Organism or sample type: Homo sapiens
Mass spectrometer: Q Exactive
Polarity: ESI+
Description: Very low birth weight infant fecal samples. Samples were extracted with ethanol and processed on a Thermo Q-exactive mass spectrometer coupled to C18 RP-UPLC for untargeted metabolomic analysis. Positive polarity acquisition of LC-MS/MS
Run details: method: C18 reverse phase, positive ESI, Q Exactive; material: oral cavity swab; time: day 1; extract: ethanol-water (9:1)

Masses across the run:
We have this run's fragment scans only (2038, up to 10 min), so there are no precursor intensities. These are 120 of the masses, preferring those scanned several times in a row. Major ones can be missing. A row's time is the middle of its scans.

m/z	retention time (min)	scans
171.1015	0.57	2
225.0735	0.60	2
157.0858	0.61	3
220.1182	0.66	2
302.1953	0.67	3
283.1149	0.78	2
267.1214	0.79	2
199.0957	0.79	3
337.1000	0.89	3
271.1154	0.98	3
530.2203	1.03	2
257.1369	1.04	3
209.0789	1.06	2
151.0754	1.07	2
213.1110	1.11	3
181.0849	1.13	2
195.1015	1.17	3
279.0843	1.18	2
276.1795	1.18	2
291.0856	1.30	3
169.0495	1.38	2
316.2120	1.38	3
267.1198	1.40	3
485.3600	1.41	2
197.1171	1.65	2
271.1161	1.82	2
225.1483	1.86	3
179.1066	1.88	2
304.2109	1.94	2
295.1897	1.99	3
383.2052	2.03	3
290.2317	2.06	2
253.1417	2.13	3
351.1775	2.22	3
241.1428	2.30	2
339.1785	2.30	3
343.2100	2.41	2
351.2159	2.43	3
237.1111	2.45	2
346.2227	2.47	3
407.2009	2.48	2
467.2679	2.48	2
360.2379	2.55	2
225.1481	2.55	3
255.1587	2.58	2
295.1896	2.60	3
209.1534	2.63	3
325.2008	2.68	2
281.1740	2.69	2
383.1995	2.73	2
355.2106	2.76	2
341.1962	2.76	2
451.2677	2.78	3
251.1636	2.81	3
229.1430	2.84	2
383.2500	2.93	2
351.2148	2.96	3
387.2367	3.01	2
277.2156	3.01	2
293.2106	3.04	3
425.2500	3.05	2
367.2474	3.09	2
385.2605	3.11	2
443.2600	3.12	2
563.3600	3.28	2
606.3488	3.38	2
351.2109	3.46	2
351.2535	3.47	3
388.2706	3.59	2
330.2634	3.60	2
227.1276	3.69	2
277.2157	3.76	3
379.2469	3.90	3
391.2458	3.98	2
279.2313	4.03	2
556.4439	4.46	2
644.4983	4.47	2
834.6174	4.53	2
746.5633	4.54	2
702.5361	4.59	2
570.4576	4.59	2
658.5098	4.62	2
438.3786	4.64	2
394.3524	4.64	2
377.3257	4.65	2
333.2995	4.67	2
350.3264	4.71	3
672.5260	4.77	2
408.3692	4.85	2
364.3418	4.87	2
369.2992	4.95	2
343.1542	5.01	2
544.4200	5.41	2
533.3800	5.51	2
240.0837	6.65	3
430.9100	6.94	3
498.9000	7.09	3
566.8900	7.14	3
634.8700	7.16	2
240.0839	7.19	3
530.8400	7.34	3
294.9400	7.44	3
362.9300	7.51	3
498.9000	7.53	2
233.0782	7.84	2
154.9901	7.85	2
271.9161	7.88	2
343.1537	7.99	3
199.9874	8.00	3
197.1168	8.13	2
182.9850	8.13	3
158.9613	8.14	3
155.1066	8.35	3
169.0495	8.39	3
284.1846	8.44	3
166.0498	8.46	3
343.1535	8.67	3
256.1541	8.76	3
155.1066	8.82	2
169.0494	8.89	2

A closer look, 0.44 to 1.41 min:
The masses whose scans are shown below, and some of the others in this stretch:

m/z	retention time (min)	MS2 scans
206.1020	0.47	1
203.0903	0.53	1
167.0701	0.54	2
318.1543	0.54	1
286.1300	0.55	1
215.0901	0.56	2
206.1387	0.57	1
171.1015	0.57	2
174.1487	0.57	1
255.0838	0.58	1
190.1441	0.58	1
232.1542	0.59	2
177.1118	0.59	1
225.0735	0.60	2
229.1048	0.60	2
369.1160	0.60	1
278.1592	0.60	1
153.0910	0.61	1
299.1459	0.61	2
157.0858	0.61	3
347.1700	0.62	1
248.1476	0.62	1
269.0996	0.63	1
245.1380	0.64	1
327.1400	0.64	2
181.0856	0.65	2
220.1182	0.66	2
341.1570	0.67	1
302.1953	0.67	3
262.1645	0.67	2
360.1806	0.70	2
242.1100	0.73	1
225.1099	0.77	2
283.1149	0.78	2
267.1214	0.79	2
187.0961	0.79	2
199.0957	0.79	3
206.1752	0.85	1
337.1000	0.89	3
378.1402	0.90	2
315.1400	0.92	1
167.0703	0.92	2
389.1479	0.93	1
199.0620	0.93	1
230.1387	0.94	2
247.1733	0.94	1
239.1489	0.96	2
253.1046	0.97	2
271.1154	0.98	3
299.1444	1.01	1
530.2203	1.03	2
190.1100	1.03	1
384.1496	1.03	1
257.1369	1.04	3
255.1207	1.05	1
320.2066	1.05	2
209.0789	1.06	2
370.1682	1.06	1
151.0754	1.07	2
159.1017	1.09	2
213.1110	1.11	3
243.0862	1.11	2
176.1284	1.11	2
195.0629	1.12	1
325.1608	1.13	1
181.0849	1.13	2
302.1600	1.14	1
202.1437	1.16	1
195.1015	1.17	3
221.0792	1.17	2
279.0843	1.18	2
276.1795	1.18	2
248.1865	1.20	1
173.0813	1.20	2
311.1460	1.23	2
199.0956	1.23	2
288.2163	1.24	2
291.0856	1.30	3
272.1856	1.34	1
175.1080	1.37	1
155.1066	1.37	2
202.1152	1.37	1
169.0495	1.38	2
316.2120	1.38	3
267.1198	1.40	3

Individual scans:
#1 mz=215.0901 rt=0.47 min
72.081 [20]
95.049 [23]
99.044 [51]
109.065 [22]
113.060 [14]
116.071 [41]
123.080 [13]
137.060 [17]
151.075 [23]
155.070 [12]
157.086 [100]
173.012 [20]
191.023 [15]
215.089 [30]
Ion formula probably C10H15O5+. This spectrum alone may not be enough to confirm it.
Peak assignments: 95.049: C6H7O+ (C4H8O4 lost); 99.044: C5H7O2+ (C5H8O3 lost); 109.065: C7H9O+ (C3H6O4 lost); 113.060: C6H9O2+ (C4H6O3 lost); 137.060: C8H9O2+ (C2H6O3 lost); 151.075: C9H11O2+ (CH2O2 + H2O lost); 155.070: C8H11O3+ (C2H4O2 lost); 157.086: C8H13O3+ (C2H2O2 lost); 215.089: precursor

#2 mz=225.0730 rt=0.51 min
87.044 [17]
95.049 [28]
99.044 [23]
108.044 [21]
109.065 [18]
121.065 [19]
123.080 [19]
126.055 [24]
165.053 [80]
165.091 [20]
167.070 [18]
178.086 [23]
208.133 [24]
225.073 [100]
Ion C9H14NaO5+, likely [M+Na]+ of C9H14O5; structure open.
Peak assignments: 87.044: C4H7O2+ (C5H7NaO3 lost); 95.049: C6H7O+ (C3H7NaO4 lost); 99.044: C5H7O2+ (C4H7NaO3 lost); 109.065: C7H9O+ (C2H5NaO4 lost); 121.065: C8H9O+; 165.053: C7H10NaO3+ (C2H4O2 lost); 167.070: C9H11O3+; 225.073: precursor

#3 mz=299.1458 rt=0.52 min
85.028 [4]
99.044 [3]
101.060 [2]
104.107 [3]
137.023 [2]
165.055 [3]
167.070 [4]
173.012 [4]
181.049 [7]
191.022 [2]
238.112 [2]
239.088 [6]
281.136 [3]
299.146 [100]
Precursor loses H2O to 281.136. Low-mass fragments fit 104.107 C5H14NO+, 85.028 C4H5O2+.

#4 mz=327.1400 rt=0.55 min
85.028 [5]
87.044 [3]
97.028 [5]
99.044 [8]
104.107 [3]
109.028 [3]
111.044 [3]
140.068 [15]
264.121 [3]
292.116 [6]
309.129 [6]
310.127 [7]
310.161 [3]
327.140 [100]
Precursor loses H2O to 309.129. Low-mass fragments fit 104.107 C5H14NO+, 87.044 C4H7O2+, 85.028 C4H5O2+.

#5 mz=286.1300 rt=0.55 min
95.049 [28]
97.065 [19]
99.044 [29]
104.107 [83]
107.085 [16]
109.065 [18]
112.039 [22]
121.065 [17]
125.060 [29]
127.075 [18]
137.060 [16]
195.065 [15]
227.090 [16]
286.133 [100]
Ion formula probably C13H20NO6+. A better scan would help confirm this.
Chance of each structure for C13H19NO6 [M+H]+: 5-hydroxymethyl-2-furoylcarnitine, C[N+](C)(C)CC(CC(=O)[O-])OC(=O)c1ccc(CO)o1, p=0.28; C=C(C(=C)C(=O)OC(CC(=O)[O-])C[N+](C)(C)C)C(=O)O, p=0.03; none of these, p=0.69
Peak assignments: 95.049: C6H7O+ (C7H13NO5 lost); 97.065: C6H9O+ (C7H11NO5 lost); 99.044: C5H7O2+ (C8H13NO4 lost); 104.107: C5H14NO+ (C8H6O5 lost); 107.085: C8H11+ (C5H9NO6 lost); 109.065: C7H9O+ (C6H11NO5 lost); 112.039: C5H6NO2+ (C8H14O4 lost); 121.065: C8H9O+ (C5H11NO5 lost); 125.060: C7H9O2+ (C6H11NO4 lost); 127.075: C7H11O2+ (C6H9NO4 lost); 137.060: C8H9O2+ (C5H11NO4 lost); 195.065: C10H11O4+ (C3H9NO2 lost); 227.090: C11H15O5+ (C2H5NO lost)

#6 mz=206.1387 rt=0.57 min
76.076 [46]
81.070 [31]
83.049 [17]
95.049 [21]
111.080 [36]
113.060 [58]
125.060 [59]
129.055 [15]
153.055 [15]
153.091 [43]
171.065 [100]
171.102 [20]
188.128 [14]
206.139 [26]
Ion formula probably C9H20NO4+.
Peak assignments: 81.070: C6H9+; 83.049: C5H7O+; 95.049: C6H7O+; 111.080: C7H11O+; 113.060: C6H9O2+; 125.060: C7H9O2+; 129.055: C6H9O3+; 153.091: C9H13O2+ (2 H2O + NH3 lost); 171.102: C9H15O3+ (H2O + NH3 lost); 188.128: C9H18NO3+ (H2O lost); 206.139: precursor

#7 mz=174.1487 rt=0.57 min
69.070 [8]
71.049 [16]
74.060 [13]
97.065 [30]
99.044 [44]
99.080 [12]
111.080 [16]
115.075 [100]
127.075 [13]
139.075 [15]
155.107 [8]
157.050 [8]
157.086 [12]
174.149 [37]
Tentatively CC1(C)CC(O)CC(C)(C)N1O (C9H19NO2, [M+H]+).
Chance of each structure for C9H19NO2 [M+H]+: CC1(C)CC(O)CC(C)(C)N1O, p=0.54; 3,3,7,7-tetramethyloxazepan-5-ol, CC1(C)CC(O)CC(C)(C)ON1, p=0.03; none of these, p=0.43
Peak assignments: 69.070: C5H9+ (C4H11NO2 lost); 71.049: C4H7O+ (C5H13NO lost); 74.060: C3H8NO+ (C6H12O lost); 97.065: C6H9O+; 99.080: C6H11O+ (C3H9NO lost); 111.080: C7H11O+; 115.075: C6H11O2+ (C3H9N lost); 174.149: precursor

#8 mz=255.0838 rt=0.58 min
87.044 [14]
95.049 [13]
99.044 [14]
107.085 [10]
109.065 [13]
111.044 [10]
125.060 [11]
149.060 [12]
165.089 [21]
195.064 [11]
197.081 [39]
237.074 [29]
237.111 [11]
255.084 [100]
Ion C10H16NaO6+, likely [M+Na]+ of C10H16O6; structure open.
Peak assignments: 87.044: C4H7O2+ (C6H9NaO4 lost); 95.049: C6H7O+ (C4H9NaO5 lost); 99.044: C5H7O2+ (C5H9NaO4 lost); 107.085: C8H11+ (C2H5NaO6 lost); 109.065: C7H9O+ (C3H7NaO5 lost); 111.044: C6H7O2+ (C4H9NaO4 lost); 125.060: C7H9O2+ (C3H7NaO4 lost); 149.060: C9H9O2+; 165.089: C8H14NaO2+ (C2H2O4 lost); 195.064: C8H12NaO4+ (C2H4O2 lost); 197.081: C10H13O4+; 237.074: C10H14NaO5+ (H2O lost); 255.084: precursor

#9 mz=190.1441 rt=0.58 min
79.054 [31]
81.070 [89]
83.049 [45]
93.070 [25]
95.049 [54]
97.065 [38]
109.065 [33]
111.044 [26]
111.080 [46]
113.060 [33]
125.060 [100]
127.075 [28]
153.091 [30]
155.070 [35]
Ion C9H20NO3+, likely [M+NH4]+ of C9H16O3; structure open.
Peak assignments: 79.054: C6H7+; 81.070: C6H9+; 83.049: C5H7O+; 93.070: C7H9+; 95.049: C6H7O+; 97.065: C6H9O+; 109.065: C7H9O+; 111.080: C7H11O+; 113.060: C6H9O2+; 127.075: C7H11O2+

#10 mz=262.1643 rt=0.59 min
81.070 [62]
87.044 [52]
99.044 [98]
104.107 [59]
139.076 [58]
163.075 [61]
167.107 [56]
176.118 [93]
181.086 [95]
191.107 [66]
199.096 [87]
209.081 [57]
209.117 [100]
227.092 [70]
Ion C12H24NO5+, likely [M+H]+ of C12H23NO5; structure open. A better scan would help confirm this.
Peak assignments: 81.070: C6H9+ (C6H15NO5 lost); 87.044: C4H7O2+ (C8H17NO3 lost); 99.044: C5H7O2+ (C7H17NO3 lost); 104.107: C5H14NO+ (C7H10O4 lost); 139.076: C8H11O2+; 163.075: C10H11O2+; 167.107: C10H15O2+; 181.086: C10H13O3+; 191.107: C12H15O2+; 199.096: C10H15O4+; 209.117: C12H17O3+ (2 H2O + NH3 lost)

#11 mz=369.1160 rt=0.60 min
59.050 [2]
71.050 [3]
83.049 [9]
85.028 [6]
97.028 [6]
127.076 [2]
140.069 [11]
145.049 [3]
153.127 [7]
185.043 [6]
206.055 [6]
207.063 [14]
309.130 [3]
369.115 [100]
Ion C15H22NaO9+, likely [M+Na]+ of C15H22O9; structure open.
Peak assignments: 59.050: C3H7O+; 71.050: C4H7O+; 83.049: C5H7O+; 85.028: C4H5O2+; 97.028: C5H5O2+; 127.076: C7H11O2+; 145.049: C6H9O4+; 153.127: C10H17O+; 185.043: C6H10NaO5+ (C9H12O4 lost); 206.055: C9H11NaO4+•; 207.063: C9H12NaO4+ (C6H10O5 lost); 369.115: precursor

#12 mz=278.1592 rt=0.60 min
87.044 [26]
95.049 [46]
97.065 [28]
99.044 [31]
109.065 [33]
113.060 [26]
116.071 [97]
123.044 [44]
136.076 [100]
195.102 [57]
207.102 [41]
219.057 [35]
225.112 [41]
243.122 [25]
Ion formula probably C12H24NO6+.
Peak assignments: 87.044: C4H7O2+ (C8H17NO4 lost); 95.049: C6H7O+; 97.065: C6H9O+ (C6H15NO5 lost); 99.044: C5H7O2+ (C7H17NO4 lost); 109.065: C7H9O+; 113.060: C6H9O2+ (C6H15NO4 lost); 123.044: C7H7O2+; 195.102: C11H15O3+; 207.102: C12H15O3+; 225.112: C12H17O4+ (2 H2O + NH3 lost); 243.122: C12H19O5+ (H2O + NH3 lost)

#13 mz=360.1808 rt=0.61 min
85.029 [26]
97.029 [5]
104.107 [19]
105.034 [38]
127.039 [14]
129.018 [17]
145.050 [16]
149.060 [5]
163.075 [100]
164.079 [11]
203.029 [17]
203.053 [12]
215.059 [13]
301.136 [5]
Ion formula probably C20H26NO5+.
Chance of each structure for C20H22O5 [M+NH4]+: Di(propylene glycol) dibenzoate, CC(COCC(C)OC(=O)c1ccccc1)OC(=O)c1ccccc1, p=0.15; 2-(2-benzoyloxypropoxy)propyl benzoate, CC(COC(=O)c1ccccc1)OCC(C)OC(=O)c1ccccc1, p=0.03; none of these, p=0.82
Peak assignments: 85.029: C4H5O2+; 97.029: C5H5O2+; 104.107: C5H14NO+; 105.034: C7H5O+; 127.039: C6H7O3+; 129.018: C5H5O4+; 145.050: C6H9O4+; 149.060: C9H9O2+; 163.075: C10H11O2+ (C10H15NO3 lost)

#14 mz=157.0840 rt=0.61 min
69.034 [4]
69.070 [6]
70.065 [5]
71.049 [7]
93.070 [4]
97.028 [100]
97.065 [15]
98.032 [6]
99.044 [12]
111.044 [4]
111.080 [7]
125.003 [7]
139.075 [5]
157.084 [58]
Ion formula probably C6H14NaO3+. A better scan would help confirm this.

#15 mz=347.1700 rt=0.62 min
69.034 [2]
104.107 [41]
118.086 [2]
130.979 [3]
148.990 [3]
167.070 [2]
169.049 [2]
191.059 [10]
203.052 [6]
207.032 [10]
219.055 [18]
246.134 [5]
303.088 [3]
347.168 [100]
Low-mass fragments fit 118.086 C5H12NO2+, 104.107 C5H14NO+, 69.034 C4H5O+.

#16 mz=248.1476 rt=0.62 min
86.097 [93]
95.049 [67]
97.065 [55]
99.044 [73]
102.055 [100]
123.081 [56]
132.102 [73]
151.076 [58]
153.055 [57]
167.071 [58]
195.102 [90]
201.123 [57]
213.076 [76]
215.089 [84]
Ion formula probably C11H22NO5+. A better scan would help confirm this.
Peak assignments: 95.049: C6H7O+; 97.065: C6H9O+ (C5H13NO4 lost); 99.044: C5H7O2+ (C6H15NO3 lost); 151.076: C9H11O2+; 153.055: C8H9O3+; 167.071: C9H11O3+; 195.102: C11H15O3+ (2 H2O + NH3 lost)

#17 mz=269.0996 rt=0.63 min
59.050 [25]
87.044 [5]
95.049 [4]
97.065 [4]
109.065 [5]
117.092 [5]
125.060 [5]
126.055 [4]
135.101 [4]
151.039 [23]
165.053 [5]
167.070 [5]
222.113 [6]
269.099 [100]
Ion C11H18NaO6+, likely [M+Na]+ of C11H18O6; structure open.
Peak assignments: 59.050: C3H7O+; 87.044: C4H7O2+ (C7H11NaO4 lost); 95.049: C6H7O+ (C5H11NaO5 lost); 97.065: C6H9O+ (C5H9NaO5 lost); 109.065: C7H9O+ (C4H9NaO5 lost); 117.092: C6H13O2+ (C5H5NaO4 lost); 125.060: C7H9O2+ (C4H9NaO4 lost); 135.101: C6H15O3+ (C5H3NaO3 lost); 151.039: C8H7O3+; 167.070: C9H11O3+; 269.099: precursor

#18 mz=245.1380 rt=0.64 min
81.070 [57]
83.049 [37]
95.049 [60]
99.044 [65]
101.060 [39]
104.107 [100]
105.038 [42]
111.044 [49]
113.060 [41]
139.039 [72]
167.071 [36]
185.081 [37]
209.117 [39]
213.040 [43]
Ion formula probably C12H21O5+. Another ion of the same compound would help confirm this.
Peak assignments: 81.070: C6H9+ (C6H12O5 lost); 83.049: C5H7O+ (C7H14O4 lost); 95.049: C6H7O+ (C6H14O4 lost); 99.044: C5H7O2+ (C7H14O3 lost); 101.060: C5H9O2+ (C7H12O3 lost); 111.044: C6H7O2+ (C6H14O3 lost); 113.060: C6H9O2+ (C6H12O3 lost); 167.071: C9H11O3+; 185.081: C9H13O4+ (C3H8O lost); 209.117: C12H17O3+ (2 H2O lost)

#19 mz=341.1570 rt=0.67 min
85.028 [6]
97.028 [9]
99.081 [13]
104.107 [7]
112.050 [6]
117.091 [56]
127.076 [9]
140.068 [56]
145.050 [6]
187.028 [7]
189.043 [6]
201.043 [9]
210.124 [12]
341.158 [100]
Low-mass fragments fit 127.076 C7H11O2+, 112.050 C4H6N3O+, 104.107 C5H14NO+, 85.028 C4H5O2+. Ranked ion formulas (unconfirmed): C13H21N6O5+, score 0.13.

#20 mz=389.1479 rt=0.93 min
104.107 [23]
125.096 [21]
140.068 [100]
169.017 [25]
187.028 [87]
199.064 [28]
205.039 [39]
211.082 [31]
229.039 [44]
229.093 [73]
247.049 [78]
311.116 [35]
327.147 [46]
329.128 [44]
Precursor loses C2H4O2 to 329.128. Low-mass fragments fit 104.107 C5H14NO+.

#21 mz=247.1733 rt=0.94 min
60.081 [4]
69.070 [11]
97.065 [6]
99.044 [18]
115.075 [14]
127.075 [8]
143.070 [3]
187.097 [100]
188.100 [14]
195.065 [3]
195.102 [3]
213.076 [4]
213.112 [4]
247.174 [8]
Ion formula probably C12H24NO4+. What was isolated is the M+1 isotope of that ion.

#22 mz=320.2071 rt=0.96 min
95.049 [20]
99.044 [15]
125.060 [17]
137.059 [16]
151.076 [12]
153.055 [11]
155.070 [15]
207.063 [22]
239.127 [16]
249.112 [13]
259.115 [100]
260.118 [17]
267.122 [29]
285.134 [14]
Ion formula probably C15H30NO6+. Another ion of the same compound would help confirm this. Much of the strong signal is not assigned to this ion.

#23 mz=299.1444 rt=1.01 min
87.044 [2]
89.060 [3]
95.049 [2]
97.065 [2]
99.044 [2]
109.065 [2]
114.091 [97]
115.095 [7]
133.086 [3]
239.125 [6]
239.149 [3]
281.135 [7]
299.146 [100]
Formula C10H22N2O8 ([M+H]+), rings plus double bonds: 1. No structure assigned.
Peak assignments: 114.091: C6H12NO+ (C4H11NO7 lost); 239.125: C8H19N2O6+ (C2H4O2 lost); 281.135: C10H21N2O7+ (H2O lost); 299.146: precursor

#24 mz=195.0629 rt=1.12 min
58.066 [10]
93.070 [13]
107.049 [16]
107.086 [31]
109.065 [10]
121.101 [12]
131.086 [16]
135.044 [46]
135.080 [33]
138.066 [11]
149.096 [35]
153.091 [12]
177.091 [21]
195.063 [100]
Ion formula probably C8H12NaO4+. A better scan would help confirm this.

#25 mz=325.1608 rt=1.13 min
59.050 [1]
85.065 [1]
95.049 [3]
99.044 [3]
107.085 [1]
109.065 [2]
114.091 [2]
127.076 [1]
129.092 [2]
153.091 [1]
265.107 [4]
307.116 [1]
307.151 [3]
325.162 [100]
Precursor loses H2O to 307.151. Low-mass fragments fit 129.092 C7H13O2+, 127.076 C7H11O2+, 107.085 C8H11+, 59.050 C3H7O+.

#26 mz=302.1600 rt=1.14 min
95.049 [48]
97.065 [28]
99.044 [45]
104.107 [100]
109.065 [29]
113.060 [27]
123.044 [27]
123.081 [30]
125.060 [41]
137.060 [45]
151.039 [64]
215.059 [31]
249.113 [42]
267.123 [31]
Ion formula probably C14H24NO6+.
Peak assignments: 95.049: C6H7O+; 97.065: C6H9O+; 99.044: C5H7O2+; 104.107: C5H14NO+ (C9H10O5 lost); 109.065: C7H9O+ (C7H15NO5 lost); 113.060: C6H9O2+ (C8H15NO4 lost); 123.044: C7H7O2+ (C7H17NO4 lost); 125.060: C7H9O2+ (C7H15NO4 lost); 137.060: C8H9O2+ (C6H15NO4 lost); 151.039: C8H7O3+; 249.113: C14H17O4+ (2 H2O + NH3 lost); 267.123: C14H19O5+ (H2O + NH3 lost)

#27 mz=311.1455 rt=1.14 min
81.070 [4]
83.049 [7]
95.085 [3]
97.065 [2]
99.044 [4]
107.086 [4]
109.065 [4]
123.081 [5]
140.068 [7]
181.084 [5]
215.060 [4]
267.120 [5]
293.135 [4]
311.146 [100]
Precursor loses H2O to 293.135. Low-mass fragments fit 107.086 C8H11+, 99.044 C5H7O2+, 95.085 C7H11+, 81.070 C6H9+.

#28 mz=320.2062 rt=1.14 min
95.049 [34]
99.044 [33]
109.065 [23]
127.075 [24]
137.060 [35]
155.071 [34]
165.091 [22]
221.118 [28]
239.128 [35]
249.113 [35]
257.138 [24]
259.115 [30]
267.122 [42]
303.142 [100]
Ion formula probably C15H30NO6+. Another ion of the same compound would help confirm this.
Peak assignments: 95.049: C6H7O+; 99.044: C5H7O2+; 109.065: C7H9O+; 127.075: C7H11O2+ (C8H19NO4 lost); 137.060: C8H9O2+; 155.071: C8H11O3+; 165.091: C10H13O2+; 221.118: C13H17O3+; 239.128: C13H19O4+; 257.138: C13H21O5+

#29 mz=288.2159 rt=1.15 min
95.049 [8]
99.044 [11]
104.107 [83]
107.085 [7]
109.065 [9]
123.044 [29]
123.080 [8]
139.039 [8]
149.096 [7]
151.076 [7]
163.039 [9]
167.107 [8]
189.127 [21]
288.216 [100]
Ion formula probably C15H30NO4+. A better scan would help confirm this.
Peak assignments: 95.049: C6H7O+; 99.044: C5H7O2+ (C10H23NO2 lost); 104.107: C5H14NO+ (C10H16O3 lost); 107.085: C8H11+; 109.065: C7H9O+; 123.044: C7H7O2+; 139.039: C7H7O3+; 151.076: C9H11O2+; 189.127: C13H17O+; 288.216: precursor

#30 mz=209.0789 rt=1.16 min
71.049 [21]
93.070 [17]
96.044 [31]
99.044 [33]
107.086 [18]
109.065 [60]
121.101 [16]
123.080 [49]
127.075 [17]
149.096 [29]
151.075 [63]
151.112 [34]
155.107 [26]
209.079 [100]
Low-mass fragments fit 107.086 C8H11+, 93.070 C7H9+, 71.049 C4H7O+.

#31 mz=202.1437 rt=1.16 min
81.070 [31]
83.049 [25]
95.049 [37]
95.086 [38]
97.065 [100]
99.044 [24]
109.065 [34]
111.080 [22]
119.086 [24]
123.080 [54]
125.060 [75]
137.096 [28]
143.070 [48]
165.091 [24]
Ion C10H20NO3+, likely [M+NH4]+ of C10H16O3; structure open.
Peak assignments: 81.070: C6H9+ (C4H11NO3 lost); 83.049: C5H7O+ (C5H13NO2 lost); 95.049: C6H7O+; 95.086: C7H11+ (C3H9NO3 lost); 97.065: C6H9O+ (C4H11NO2 lost); 99.044: C5H7O2+ (C5H13NO lost); 109.065: C7H9O+; 111.080: C7H11O+ (C3H9NO2 lost); 119.086: C9H11+; 125.060: C7H9O2+; 137.096: C9H13O+; 143.070: C7H11O3+ (C3H9N lost)

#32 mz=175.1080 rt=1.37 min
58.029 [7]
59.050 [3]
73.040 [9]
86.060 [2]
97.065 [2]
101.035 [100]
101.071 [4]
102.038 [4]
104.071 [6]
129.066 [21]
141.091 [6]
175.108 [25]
Ion C7H15N2O3+, likely [M+H]+ of C7H14N2O3; structure open.
Chance of each structure for C7H14N2O3 [M+H]+: 4,5-diethoxyimidazolidin-2-one, CCOC1NC(=O)NC1OCC, p=0.34; none of these, p=0.66
Peak assignments: 58.029: C2H4NO+ (C5H11NO2 lost); 73.040: C2H5N2O+ (C5H10O2 lost); 101.035: C3H5N2O2+ (C4H10O lost); 101.071: C4H9N2O+ (C3H6O2 lost); 104.071: C4H10NO2+ (C3H5NO lost); 129.066: C5H9N2O2+ (C2H6O lost); 175.108: precursor

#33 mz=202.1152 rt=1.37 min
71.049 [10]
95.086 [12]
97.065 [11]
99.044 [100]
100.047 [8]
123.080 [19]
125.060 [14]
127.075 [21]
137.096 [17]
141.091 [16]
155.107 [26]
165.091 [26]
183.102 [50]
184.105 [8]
Ion C10H17O4+, likely [M+H]+ of C10H16O4; structure open. What was isolated is the M+1 isotope of that ion.

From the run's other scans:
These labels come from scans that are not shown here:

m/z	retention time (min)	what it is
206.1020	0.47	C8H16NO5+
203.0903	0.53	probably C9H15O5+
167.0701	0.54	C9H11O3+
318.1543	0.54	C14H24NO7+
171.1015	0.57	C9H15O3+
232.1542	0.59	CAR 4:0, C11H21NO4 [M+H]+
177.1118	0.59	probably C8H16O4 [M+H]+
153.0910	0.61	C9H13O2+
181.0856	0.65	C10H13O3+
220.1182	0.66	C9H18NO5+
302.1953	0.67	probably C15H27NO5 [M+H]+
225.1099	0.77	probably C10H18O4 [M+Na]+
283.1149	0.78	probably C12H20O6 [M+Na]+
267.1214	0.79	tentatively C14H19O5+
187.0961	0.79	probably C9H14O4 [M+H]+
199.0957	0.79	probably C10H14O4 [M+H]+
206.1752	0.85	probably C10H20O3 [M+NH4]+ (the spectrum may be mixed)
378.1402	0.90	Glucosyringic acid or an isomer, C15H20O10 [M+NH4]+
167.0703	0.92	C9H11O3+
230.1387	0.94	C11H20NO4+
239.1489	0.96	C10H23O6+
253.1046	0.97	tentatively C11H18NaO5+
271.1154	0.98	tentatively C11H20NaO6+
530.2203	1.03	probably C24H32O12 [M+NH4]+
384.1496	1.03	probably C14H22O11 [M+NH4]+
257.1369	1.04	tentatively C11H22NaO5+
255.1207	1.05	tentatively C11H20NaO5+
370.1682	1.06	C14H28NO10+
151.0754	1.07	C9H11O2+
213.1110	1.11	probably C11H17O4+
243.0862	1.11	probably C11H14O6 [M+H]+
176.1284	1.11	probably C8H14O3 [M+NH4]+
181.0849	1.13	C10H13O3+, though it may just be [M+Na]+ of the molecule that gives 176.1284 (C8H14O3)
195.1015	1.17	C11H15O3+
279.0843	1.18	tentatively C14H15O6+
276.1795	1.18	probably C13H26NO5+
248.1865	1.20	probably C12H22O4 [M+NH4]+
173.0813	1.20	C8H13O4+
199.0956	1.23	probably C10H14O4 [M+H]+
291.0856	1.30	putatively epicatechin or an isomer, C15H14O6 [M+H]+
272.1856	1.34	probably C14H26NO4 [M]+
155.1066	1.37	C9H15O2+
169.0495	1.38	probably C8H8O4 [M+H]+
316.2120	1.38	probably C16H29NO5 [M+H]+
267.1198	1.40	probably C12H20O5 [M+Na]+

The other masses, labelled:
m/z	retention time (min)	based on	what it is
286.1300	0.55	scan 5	tentatively C13H20NO6+
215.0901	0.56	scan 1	tentatively C10H15O5+
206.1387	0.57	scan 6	tentatively C9H20NO4+
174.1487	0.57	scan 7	tentatively CC1(C)CC(O)CC(C)(C)N1O, C9H19NO2 [M+H]+
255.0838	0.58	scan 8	probably C10H16O6 [M+Na]+
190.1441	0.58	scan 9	probably C9H16O3 [M+NH4]+
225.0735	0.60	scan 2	probably C9H14O5 [M+Na]+
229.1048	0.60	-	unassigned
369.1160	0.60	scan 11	probably C15H22O9 [M+Na]+
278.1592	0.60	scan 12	tentatively C12H24NO6+
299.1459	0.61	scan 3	unassigned
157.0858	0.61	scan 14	tentatively C6H14NaO3+
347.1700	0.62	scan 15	unassigned
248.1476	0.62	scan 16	tentatively C11H22NO5+
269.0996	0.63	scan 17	probably C11H18O6 [M+Na]+
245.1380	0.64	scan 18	tentatively C12H21O5+
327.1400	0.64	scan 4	unassigned
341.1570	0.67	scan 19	unassigned
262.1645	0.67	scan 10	probably C12H23NO5 [M+H]+
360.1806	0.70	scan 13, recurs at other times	tentatively C20H26NO5+ (perhaps background, or a peak's tail)
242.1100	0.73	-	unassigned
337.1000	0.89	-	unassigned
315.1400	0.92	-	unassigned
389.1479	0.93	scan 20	unassigned
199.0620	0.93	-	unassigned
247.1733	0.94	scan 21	perhaps an isotope peak of C12H24NO4+
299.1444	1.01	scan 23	probably C10H22N2O8 [M+H]+
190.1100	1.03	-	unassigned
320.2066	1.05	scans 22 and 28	tentatively C15H30NO6+ (the spectrum may be mixed)
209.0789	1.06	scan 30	unassigned
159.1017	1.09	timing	probably [M+H]+ of the molecule that gives 176.1284 (C8H14O3)
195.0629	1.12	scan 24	tentatively C8H12NaO4+
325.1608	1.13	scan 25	unassigned
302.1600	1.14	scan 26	tentatively C14H24NO6+
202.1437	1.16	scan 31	probably C10H16O3 [M+NH4]+
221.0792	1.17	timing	probably [M+Na]+ of the molecule that gives 199.0956 (C10H14O4)
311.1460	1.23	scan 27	unassigned
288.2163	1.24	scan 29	tentatively C15H30NO4+
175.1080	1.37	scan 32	probably C7H14N2O3 [M+H]+
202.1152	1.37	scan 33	perhaps an isotope peak of C10H17O4+

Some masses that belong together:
- At 1.11 min, 2 masses probably come from one molecule, C8H14O3: 176.1284 [M+NH4]+ and 159.1017 [M+H]+.
- At 1.23 min, 2 masses probably come from one molecule, C10H14O4: 199.0956 [M+H]+ and 221.0792 [M+Na]+.